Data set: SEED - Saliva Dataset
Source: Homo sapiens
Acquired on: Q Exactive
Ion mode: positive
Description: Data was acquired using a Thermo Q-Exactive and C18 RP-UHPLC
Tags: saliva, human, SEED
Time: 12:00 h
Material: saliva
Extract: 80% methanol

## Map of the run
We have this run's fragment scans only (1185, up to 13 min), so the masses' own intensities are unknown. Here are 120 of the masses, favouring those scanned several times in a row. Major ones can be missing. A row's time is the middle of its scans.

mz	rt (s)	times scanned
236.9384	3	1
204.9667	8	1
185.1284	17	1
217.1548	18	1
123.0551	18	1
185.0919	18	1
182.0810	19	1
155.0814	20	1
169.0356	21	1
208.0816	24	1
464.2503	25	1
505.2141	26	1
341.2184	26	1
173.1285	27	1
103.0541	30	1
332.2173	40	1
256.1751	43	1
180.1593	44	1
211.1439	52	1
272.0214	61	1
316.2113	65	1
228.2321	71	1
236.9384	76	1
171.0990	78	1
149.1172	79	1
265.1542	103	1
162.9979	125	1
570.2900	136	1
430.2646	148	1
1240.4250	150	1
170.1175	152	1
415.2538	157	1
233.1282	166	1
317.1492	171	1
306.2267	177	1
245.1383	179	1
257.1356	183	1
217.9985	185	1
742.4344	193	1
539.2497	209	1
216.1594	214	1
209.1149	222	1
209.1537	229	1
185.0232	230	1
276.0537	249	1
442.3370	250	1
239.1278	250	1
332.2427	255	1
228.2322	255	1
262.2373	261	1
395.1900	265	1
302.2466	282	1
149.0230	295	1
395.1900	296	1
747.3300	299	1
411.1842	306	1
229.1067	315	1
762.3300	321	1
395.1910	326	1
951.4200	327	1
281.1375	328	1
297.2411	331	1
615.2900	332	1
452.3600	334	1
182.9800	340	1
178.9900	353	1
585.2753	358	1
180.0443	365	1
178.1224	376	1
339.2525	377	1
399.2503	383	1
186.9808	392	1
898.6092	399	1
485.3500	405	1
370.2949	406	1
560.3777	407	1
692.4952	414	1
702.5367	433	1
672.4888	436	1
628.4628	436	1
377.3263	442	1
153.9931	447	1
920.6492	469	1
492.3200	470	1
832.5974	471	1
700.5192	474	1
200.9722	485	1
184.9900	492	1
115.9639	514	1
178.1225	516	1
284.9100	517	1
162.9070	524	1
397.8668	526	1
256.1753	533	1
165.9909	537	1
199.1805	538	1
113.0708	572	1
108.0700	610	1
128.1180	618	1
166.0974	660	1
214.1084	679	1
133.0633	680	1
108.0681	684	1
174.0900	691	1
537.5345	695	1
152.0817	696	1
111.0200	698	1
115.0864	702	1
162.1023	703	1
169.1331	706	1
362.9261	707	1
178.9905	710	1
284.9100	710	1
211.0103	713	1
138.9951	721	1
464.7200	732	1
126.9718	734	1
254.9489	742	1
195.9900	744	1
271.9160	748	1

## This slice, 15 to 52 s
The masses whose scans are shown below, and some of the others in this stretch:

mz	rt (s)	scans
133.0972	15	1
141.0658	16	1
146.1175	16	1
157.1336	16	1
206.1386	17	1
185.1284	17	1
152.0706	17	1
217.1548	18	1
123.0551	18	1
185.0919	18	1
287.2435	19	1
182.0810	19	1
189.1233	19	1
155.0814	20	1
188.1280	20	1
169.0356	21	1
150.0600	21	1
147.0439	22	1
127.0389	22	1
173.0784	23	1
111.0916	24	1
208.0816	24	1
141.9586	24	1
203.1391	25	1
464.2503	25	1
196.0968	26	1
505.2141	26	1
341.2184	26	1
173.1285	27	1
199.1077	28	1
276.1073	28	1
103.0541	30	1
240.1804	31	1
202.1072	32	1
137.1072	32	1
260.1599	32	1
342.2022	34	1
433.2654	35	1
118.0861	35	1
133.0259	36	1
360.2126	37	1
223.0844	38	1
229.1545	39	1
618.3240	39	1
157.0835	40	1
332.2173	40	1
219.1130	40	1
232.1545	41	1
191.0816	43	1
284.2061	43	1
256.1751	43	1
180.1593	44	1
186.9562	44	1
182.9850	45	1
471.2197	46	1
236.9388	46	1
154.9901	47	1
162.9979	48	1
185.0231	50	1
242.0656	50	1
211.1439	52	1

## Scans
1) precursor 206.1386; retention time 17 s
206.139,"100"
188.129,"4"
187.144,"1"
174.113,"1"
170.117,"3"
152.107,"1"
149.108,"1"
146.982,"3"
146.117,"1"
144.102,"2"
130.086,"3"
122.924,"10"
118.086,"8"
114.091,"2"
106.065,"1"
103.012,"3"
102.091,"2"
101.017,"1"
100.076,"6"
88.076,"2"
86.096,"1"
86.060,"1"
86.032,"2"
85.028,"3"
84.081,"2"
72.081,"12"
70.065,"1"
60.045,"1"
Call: C9H20NO4+; most likely C9H19NO4 as [M+H]+. No structure assigned.
Peak formulas, by exact mass: 206.139: precursor; 188.129: C9H18NO3+ (loss of H2O); 174.113: C8H16NO3+ (loss of CH4O); 170.117: C9H16NO2+ (loss of 2 H2O); 152.107: C9H14NO+ (loss of 3 H2O); 146.117: C7H16NO2+ (loss of C2H4O2); 144.102: C7H14NO2+ (loss of C2H6O2); 130.086: C6H12NO2+ (loss of C3H8O2); 118.086: C5H12NO2+ (loss of C4H8O2); 114.091: C6H12NO+ (loss of C3H8O3); 106.065: C7H8N+; 102.091: C5H12NO+ (loss of C4H8O3); 100.076: C5H10NO+ (loss of C4H10O3); 88.076: C4H10NO+ (loss of C5H10O3); 86.096: C5H12N+ (loss of C4H8O4); 86.060: C4H8NO+ (loss of C5H12O3); 85.028: C4H5O2+; 84.081: C5H10N+ (loss of C4H10O4); 72.081: C4H10N+ (loss of C5H10O4); 70.065: C4H8N+ (loss of C5H12O4); 60.045: C2H6NO+ (loss of C7H14O3)

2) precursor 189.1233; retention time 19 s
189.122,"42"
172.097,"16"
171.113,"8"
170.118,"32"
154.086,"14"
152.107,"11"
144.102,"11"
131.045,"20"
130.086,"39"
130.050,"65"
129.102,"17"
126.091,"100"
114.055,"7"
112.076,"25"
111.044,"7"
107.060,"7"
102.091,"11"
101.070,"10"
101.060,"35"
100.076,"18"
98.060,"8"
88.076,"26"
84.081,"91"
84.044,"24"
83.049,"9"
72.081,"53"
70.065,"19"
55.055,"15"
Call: C8H17N2O3+; most likely C8H16N2O3 as [M+H]+. No structure assigned.
Structure candidates for C8H16N2O3 [M+H]+, most likely first: N-alpha-acetyllysine, CC(=O)NC(CCCCN)C(=O)O: 0.44; other: 0.56
Peak formulas, by exact mass: 189.122: precursor; 172.097: C8H14NO3+ (loss of NH3); 171.113: C8H15N2O2+ (loss of H2O); 154.086: C8H12NO2+ (loss of H2O + NH3); 144.102: C7H14NO2+ (loss of CH3NO); 131.045: C4H7N2O3+ (loss of C4H10); 130.086: C6H12NO2+ (loss of C2H5NO); 130.050: C5H8NO3+ (loss of C3H9N); 129.102: C6H13N2O+ (loss of C2H4O2); 126.091: C7H12NO+ (loss of CH5NO2); 114.055: C5H8NO2+ (loss of C3H9NO); 112.076: C6H10NO+ (loss of C2H7NO2); 111.044: C6H7O2+; 107.060: C6H7N2+; 102.091: C5H12NO+ (loss of C3H5NO2); 101.070: C4H9N2O+ (loss of C4H8O2); 101.060: C5H9O2+ (loss of C3H8N2O); 100.076: C5H10NO+ (loss of C3H7NO2); 98.060: C5H8NO+ (loss of C3H9NO2); 88.076: C4H10NO+ (loss of C4H7NO2); 84.081: C5H10N+ (loss of C3H7NO3); 84.044: C4H6NO+ (loss of C4H11NO2); 83.049: C5H7O+ (loss of C3H10N2O2); 72.081: C4H10N+ (loss of C4H7NO3); 70.065: C4H8N+ (loss of C4H9NO3); 55.055: C4H7+ (loss of C4H10N2O3)

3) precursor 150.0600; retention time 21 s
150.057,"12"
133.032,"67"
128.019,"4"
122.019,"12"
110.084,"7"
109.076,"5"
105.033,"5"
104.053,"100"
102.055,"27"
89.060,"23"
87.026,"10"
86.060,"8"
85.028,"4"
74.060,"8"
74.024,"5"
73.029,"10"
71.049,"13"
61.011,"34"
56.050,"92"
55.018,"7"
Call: C5H12NO2S+; most likely C5H11NO2S as [M+H]+. No structure assigned. Likely class: Carboxylic acids and derivatives.
Structure candidates for C5H11NO2S [M+H]+, most likely first: Methionine, CSCCC(N)C(=O)O: 0.12; other: 0.88
Peak formulas, by exact mass: 150.057: precursor; 133.032: C5H9O2S+ (loss of NH3); 104.053: C4H10NS+ (loss of CH2O2); 102.055: C4H8NO2+ (loss of CH4S); 89.060: C4H9O2+ (loss of CH3NS); 87.026: C4H7S+ (loss of CH5NO2); 86.060: C4H8NO+ (loss of CH4OS); 85.028: C4H5O2+; 74.060: C3H8NO+ (loss of C2H4OS); 74.024: C2H4NO2+ (loss of C3H8S); 73.029: C3H5O2+ (loss of C2H7NS); 71.049: C4H7O+ (loss of CH5NOS); 61.011: C2H5S+ (loss of C3H7NO2); 56.050: C3H6N+ (loss of C2H6O2S); 55.018: C3H3O+

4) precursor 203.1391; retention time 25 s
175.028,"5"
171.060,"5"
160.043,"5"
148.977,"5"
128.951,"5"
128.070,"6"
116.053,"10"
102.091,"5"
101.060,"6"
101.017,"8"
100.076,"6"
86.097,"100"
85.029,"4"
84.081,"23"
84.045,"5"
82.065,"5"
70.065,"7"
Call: C9H19N2O3+; most likely C9H18N2O3 as [M+H]+. No structure assigned.
Structure candidates for C9H18N2O3 [M+H]+, most likely first: Leu-ala, CC(C)CC(N)C(=O)NC(C)C(=O)O: 0.14; other: 0.86
Peak formulas, by exact mass: 128.070: C6H10NO2+ (loss of C3H9NO); 102.091: C5H12NO+ (loss of C4H7NO2); 101.060: C5H9O2+ (loss of C4H10N2O); 100.076: C5H10NO+ (loss of C4H9NO2); 86.097: C5H12N+ (loss of C4H7NO3); 85.029: C4H5O2+ (loss of C5H14N2O); 84.081: C5H10N+ (loss of C4H9NO3); 84.045: C4H6NO+ (loss of C5H13NO2); 82.065: C5H8N+ (loss of C4H11NO3); 70.065: C4H8N+ (loss of C5H11NO3)

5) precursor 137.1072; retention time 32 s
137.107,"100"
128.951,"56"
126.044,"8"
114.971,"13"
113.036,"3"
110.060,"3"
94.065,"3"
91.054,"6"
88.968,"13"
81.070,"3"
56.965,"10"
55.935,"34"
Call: Ion formula C8H13N2+; adduct and structure open. A better scan would help confirm this.

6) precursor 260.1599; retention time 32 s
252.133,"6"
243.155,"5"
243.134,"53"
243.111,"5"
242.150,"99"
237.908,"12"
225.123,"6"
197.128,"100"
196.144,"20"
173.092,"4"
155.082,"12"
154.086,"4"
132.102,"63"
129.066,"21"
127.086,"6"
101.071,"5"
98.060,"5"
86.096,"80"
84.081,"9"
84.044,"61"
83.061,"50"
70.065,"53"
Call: C11H22N3O4+; most likely C11H21N3O4 as [M+H]+. No structure assigned. Likely class: Carboxylic acids and derivatives.
Structure candidates for C11H21N3O4 [M+H]+, most likely first: Gln-Ile, CCC(C)C(NC(=O)C(N)CCC(N)=O)C(=O)O: 0.10; Gln-Leu, CC(C)CC(NC(=O)C(N)CCC(N)=O)C(=O)O: 0.06; other: 0.84
Peak formulas, by exact mass: 243.134: C11H19N2O4+ (loss of NH3); 242.150: C11H20N3O3+ (loss of H2O); 225.123: C11H17N2O3+ (loss of H2O + NH3); 197.128: C10H17N2O2+ (loss of CH5NO2); 196.144: C10H18N3O+ (loss of CH2O2 + H2O); 173.092: C7H13N2O3+ (loss of C4H9NO); 155.082: C7H11N2O2+ (loss of C4H11NO2); 154.086: C8H12NO2+ (loss of C3H10N2O2); 132.102: C6H14NO2+ (loss of C5H8N2O2); 129.066: C5H9N2O2+ (loss of C6H13NO2); 127.086: C6H11N2O+ (loss of C5H11NO3); 101.071: C4H9N2O+ (loss of C7H13NO3); 98.060: C5H8NO+ (loss of C6H14N2O3); 86.096: C5H12N+ (loss of C6H10N2O4); 84.081: C5H10N+ (loss of C6H12N2O4); 84.044: C4H6NO+ (loss of C7H16N2O3); 83.061: C4H7N2+ (loss of C7H15NO4); 70.065: C4H8N+ (loss of C7H14N2O4)

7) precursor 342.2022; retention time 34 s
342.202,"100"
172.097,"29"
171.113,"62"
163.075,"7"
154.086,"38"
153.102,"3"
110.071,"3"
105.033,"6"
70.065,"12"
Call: Ion formula probably C16H28N3O5+.
Peak formulas, by exact mass: 342.202: precursor; 172.097: C8H14NO3+ (loss of C8H14N2O2); 171.113: C8H15N2O2+ (loss of C8H13NO3); 163.075: C10H11O2+ (loss of C6H17N3O3); 154.086: C8H12NO2+ (loss of C8H16N2O3); 153.102: C8H13N2O+ (loss of C8H15NO4); 110.071: C5H8N3+; 105.033: C7H5O+; 70.065: C4H8N+

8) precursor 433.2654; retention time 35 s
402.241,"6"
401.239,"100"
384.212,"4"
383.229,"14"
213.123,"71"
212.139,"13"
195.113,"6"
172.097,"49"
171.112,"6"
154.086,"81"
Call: Ion formula probably C19H37N4O7+.
Peak formulas, by exact mass: 401.239: C18H33N4O6+ (loss of CH4O); 384.212: C18H30N3O6+; 383.229: C18H31N4O5+; 213.123: C10H17N2O3+; 212.139: C10H18N3O2+; 195.113: C10H15N2O2+; 172.097: C8H14NO3+; 171.112: C8H15N2O2+; 154.086: C8H12NO2+

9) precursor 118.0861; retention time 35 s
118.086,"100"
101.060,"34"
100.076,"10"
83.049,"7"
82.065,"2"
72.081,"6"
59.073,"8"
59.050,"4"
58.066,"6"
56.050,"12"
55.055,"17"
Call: C5H11NO2, [M+H]+: 5-aminopentanoate or an isomer (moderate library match). NCCCCC(=O)O The spectrum does not separate it from 3-Amino-2,2-dimethylpropanoic acid (CC(C)(CN)C(=O)O). Belongs to Organic acids and derivatives > Carboxylic acids and derivatives.
Peak formulas, by exact mass: 118.086: precursor; 101.060: C5H9O2+ (loss of NH3); 100.076: C5H10NO+ (loss of H2O); 83.049: C5H7O+ (loss of H2O + NH3); 82.065: C5H8N+ (loss of 2 H2O); 72.081: C4H10N+ (loss of CH2O2); 59.050: C3H7O+ (loss of C2H5NO); 58.066: C3H8N+ (loss of C2H4O2); 56.050: C3H6N+ (loss of C2H6O2); 55.055: C4H7+ (loss of CH5NO2)

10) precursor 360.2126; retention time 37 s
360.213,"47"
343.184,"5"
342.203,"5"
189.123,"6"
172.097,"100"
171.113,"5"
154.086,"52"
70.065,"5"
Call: Ion formula probably C16H30N3O6+.
Peak formulas, by exact mass: 360.213: precursor; 342.203: C16H28N3O5+ (loss of H2O); 189.123: C8H17N2O3+ (loss of C8H13NO3); 172.097: C8H14NO3+ (loss of C8H16N2O3); 171.113: C8H15N2O2+ (loss of C8H15NO4); 154.086: C8H12NO2+; 70.065: C4H8N+

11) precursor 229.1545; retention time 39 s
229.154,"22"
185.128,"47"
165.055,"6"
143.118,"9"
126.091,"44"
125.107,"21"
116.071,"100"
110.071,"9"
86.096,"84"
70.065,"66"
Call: C11H21N2O3+; most likely C11H20N2O3 as [M+H]+. No structure assigned. Likely class: Carboxylic acids and derivatives.
Peak formulas, by exact mass: 229.154: precursor; 185.128: C9H17N2O2+ (loss of C2H4O); 143.118: C7H15N2O+ (loss of C4H6O2); 126.091: C7H12NO+ (loss of C4H9NO2); 125.107: C7H13N2+ (loss of C4H8O3); 116.071: C5H10NO2+ (loss of C6H11NO); 86.096: C5H12N+ (loss of C6H9NO3); 70.065: C4H8N+ (loss of C7H13NO3)

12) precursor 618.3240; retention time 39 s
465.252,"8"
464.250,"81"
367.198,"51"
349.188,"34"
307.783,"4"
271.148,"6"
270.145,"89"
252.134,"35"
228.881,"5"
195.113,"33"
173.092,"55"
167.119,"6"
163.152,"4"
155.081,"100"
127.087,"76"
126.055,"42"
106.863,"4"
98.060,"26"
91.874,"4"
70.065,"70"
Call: C29H44N7O8+; most likely C29H43N7O8 as [M+H]+. No structure assigned. Likely class: Polypeptides.
Structure candidates for C29H43N7O8 [M+H]+, most likely first: NCC(=O)N1CCCC1C(=O)N1CCCC1C(=O)N1CCCC1C(=O)N1CCCC1C(=O)N1CCCC1C(=O)NCC(=O)O (in silico): 0.20; other: 0.80
Peak formulas, by exact mass: 464.250: C22H34N5O6+ (loss of C7H10N2O2); 367.198: C17H27N4O5+; 270.145: C12H20N3O4+; 252.134: C12H18N3O3+; 195.113: C10H15N2O2+; 173.092: C7H13N2O3+; 167.119: C9H15N2O+; 155.081: C7H11N2O2+; 127.087: C6H11N2O+; 126.055: C6H8NO2+; 98.060: C5H8NO+; 70.065: C4H8N+

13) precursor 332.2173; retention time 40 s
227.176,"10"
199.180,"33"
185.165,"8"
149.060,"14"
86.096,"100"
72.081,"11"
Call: C15H30N3O5+; most likely C15H29N3O5 as [M+H]+. No structure assigned. Likely class: Polypeptides.
Structure candidates for C15H29N3O5 [M+H]+, most likely first: Ile-Ile-Ser, CCC(C)C(N)C(=O)NC(C(=O)NC(CO)C(=O)O)C(C)CC: 0.09; Ile-Leu-Ser, CCC(C)C(N)C(=O)NC(CC(C)C)C(=O)NC(CO)C(=O)O: 0.08; Leu-Ile-Ser, CCC(C)C(NC(=O)C(N)CC(C)C)C(=O)NC(CO)C(=O)O: 0.07; Leu-Leu-Ser, CC(C)CC(N)C(=O)NC(CC(C)C)C(=O)NC(CO)C(=O)O: 0.05; other: 0.71
Peak formulas, by exact mass: 227.176: C12H23N2O2+ (loss of C3H7NO3); 199.180: C11H23N2O+ (loss of C4H7NO4); 185.165: C10H21N2O+ (loss of C5H9NO4); 149.060: C9H9O2+; 86.096: C5H12N+; 72.081: C4H10N+

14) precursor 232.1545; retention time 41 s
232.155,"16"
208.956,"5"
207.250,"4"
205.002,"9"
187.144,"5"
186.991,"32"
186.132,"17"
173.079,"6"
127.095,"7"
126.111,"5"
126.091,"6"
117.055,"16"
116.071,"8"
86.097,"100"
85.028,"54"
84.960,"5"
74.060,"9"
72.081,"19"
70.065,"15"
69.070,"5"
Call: Ion formula C11H22NO4+; adduct and structure open.
Peak formulas, by exact mass: 232.155: precursor; 126.091: C7H12NO+ (loss of C4H10O3); 117.055: C5H9O3+ (loss of C6H13NO); 116.071: C5H10NO2+ (loss of C6H12O2); 86.097: C5H12N+ (loss of C6H10O4); 85.028: C4H5O2+ (loss of C7H17NO2); 74.060: C3H8NO+ (loss of C8H14O3); 72.081: C4H10N+ (loss of C7H12O4); 70.065: C4H8N+ (loss of C7H14O4); 69.070: C5H9+ (loss of C6H13NO4)

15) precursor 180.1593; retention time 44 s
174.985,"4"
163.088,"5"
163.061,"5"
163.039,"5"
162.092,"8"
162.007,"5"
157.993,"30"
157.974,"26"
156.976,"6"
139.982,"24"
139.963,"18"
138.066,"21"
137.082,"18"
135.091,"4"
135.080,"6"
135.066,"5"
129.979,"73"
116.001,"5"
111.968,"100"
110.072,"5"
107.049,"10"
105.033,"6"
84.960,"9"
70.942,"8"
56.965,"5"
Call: Reads as inorganic or metal-containing ion.

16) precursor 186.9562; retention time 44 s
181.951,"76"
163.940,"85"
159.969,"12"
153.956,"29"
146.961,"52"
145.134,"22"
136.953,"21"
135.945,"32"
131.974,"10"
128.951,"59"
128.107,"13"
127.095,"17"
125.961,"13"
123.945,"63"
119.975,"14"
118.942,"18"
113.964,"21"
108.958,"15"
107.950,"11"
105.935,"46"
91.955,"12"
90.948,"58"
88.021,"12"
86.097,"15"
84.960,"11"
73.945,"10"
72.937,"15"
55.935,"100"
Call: Reads as inorganic or metal-containing ion.

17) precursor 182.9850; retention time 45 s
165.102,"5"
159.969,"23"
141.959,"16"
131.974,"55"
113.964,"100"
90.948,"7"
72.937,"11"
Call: Reads as inorganic or metal-containing ion.

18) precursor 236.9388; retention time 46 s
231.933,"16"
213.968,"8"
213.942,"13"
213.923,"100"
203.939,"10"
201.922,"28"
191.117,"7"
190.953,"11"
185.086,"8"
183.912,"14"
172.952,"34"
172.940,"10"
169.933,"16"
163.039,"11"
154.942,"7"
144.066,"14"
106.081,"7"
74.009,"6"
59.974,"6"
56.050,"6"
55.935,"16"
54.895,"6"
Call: Reads as inorganic or metal-containing ion.

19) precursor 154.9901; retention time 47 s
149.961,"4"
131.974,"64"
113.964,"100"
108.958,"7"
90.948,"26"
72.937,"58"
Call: Reads as inorganic or metal-containing ion.

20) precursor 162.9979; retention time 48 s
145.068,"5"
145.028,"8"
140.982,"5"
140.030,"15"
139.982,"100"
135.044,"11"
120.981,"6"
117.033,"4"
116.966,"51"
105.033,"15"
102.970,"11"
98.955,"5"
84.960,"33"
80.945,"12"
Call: Reads as inorganic or metal-containing ion. A better scan would help confirm this.

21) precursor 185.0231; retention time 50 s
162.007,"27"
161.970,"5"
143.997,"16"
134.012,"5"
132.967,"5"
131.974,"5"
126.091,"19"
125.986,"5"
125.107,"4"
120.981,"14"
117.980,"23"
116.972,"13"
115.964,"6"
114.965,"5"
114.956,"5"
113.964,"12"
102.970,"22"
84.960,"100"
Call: Reads as inorganic or metal-containing ion.

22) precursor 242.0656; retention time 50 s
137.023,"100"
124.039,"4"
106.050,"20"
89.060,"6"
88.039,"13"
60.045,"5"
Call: Tentatively N-(2,3-Dihydroxybenzoyl)-serine, O=C(NC(CO)C(=O)O)c1cccc(O)c1O (C10H11NO6, [M+H]+). Likely class: Carboxylic acids and derivatives.
Structure candidates for C10H11NO6 [M+H]+, most likely first: N-(2,3-Dihydroxybenzoyl)-serine, O=C(NC(CO)C(=O)O)c1cccc(O)c1O: 0.52; 2-[(2,4-dihydroxybenzoyl)amino]-3-hydroxypropanoic acid, O=C(NC(CO)C(=O)O)c1ccc(O)cc1O: 0.14; 2-[(2,6-dihydroxybenzoyl)amino]-3-hydroxypropanoic acid, O=C(NC(CO)C(=O)O)c1c(O)cccc1O: 0.07; other: 0.27
Peak formulas, by exact mass: 137.023: C7H5O3+ (loss of C3H7NO3); 124.039: C6H6NO2+ (loss of C4H6O4); 106.050: C3H8NO3+ (loss of C7H4O3); 89.060: C4H9O2+ (loss of C6H3NO4); 88.039: C3H6NO2+ (loss of C7H6O4); 60.045: C2H6NO+ (loss of C8H6O5)

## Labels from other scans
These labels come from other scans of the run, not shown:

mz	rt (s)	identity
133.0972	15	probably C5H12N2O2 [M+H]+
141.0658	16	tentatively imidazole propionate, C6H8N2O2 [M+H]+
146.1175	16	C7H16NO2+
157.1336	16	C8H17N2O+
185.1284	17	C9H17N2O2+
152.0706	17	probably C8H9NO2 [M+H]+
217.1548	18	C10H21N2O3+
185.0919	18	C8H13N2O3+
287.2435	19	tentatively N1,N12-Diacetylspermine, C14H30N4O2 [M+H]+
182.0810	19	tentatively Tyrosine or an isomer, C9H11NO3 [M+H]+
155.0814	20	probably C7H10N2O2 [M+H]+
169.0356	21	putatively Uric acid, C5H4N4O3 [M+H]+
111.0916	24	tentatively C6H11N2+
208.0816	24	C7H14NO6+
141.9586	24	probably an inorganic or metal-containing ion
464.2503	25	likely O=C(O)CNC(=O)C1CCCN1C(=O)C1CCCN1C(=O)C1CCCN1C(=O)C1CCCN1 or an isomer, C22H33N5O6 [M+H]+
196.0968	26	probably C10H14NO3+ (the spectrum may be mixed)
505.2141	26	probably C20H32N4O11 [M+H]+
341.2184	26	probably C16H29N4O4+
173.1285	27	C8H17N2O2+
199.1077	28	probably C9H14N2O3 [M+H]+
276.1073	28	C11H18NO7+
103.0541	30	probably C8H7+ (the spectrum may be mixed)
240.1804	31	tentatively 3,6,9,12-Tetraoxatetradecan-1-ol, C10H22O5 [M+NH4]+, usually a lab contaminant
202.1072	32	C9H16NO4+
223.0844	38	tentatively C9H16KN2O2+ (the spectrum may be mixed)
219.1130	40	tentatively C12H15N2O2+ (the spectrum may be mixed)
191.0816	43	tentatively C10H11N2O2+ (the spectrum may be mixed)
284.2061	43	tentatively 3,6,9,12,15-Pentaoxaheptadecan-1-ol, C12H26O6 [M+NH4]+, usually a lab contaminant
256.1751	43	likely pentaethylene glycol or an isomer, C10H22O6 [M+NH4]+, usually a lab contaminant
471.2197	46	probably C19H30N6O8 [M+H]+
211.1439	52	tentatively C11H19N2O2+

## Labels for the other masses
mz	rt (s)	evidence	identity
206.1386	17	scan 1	probably C9H19NO4 [M+H]+
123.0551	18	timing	probably [M+H-H2O]+ of the molecule that gives 141.0658 (tentatively imidazole propionate)
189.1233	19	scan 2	probably C8H16N2O3 [M+H]+
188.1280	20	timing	probably [M+H-H2O]+ of the molecule that gives 206.1386 (C9H19NO4)
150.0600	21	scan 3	probably C5H11NO2S [M+H]+
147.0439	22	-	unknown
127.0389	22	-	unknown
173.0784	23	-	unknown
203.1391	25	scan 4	probably C9H18N2O3 [M+H]+
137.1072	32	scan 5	probably C8H13N2+
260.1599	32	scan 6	probably C11H21N3O4 [M+H]+
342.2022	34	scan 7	tentatively C16H28N3O5+
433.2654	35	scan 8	tentatively C19H37N4O7+
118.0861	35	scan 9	tentatively 5-aminopentanoate or an isomer, C5H11NO2 [M+H]+
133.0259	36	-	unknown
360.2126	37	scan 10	tentatively C16H30N3O6+
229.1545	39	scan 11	probably C11H20N2O3 [M+H]+
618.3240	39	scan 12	probably C29H43N7O8 [M+H]+
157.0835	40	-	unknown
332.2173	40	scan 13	probably C15H29N3O5 [M+H]+
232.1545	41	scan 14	C11H22NO4+
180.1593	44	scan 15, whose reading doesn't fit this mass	unknown
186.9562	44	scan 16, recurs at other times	probably an inorganic or metal-containing ion (perhaps background, or a peak's tail)
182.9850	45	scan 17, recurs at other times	probably an inorganic or metal-containing ion (perhaps background, or a peak's tail)
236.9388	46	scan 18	probably an inorganic or metal-containing ion
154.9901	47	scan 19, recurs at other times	probably an inorganic or metal-containing ion (perhaps background, or a peak's tail)
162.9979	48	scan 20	probably an inorganic or metal-containing ion
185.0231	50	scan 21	probably an inorganic or metal-containing ion
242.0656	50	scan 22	tentatively N-(2,3-Dihydroxybenzoyl)-serine, C10H11NO6 [M+H]+

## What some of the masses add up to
- At 16 s, 2 masses probably come from one molecule, tentatively imidazole propionate (C6H8N2O2): 141.0658 [M+H]+ and 123.0551 [M+H-H2O]+.
- At 17 s, 2 masses probably come from one molecule, C9H19NO4: 206.1386 [M+H]+ and 188.1280 [M+H-H2O]+.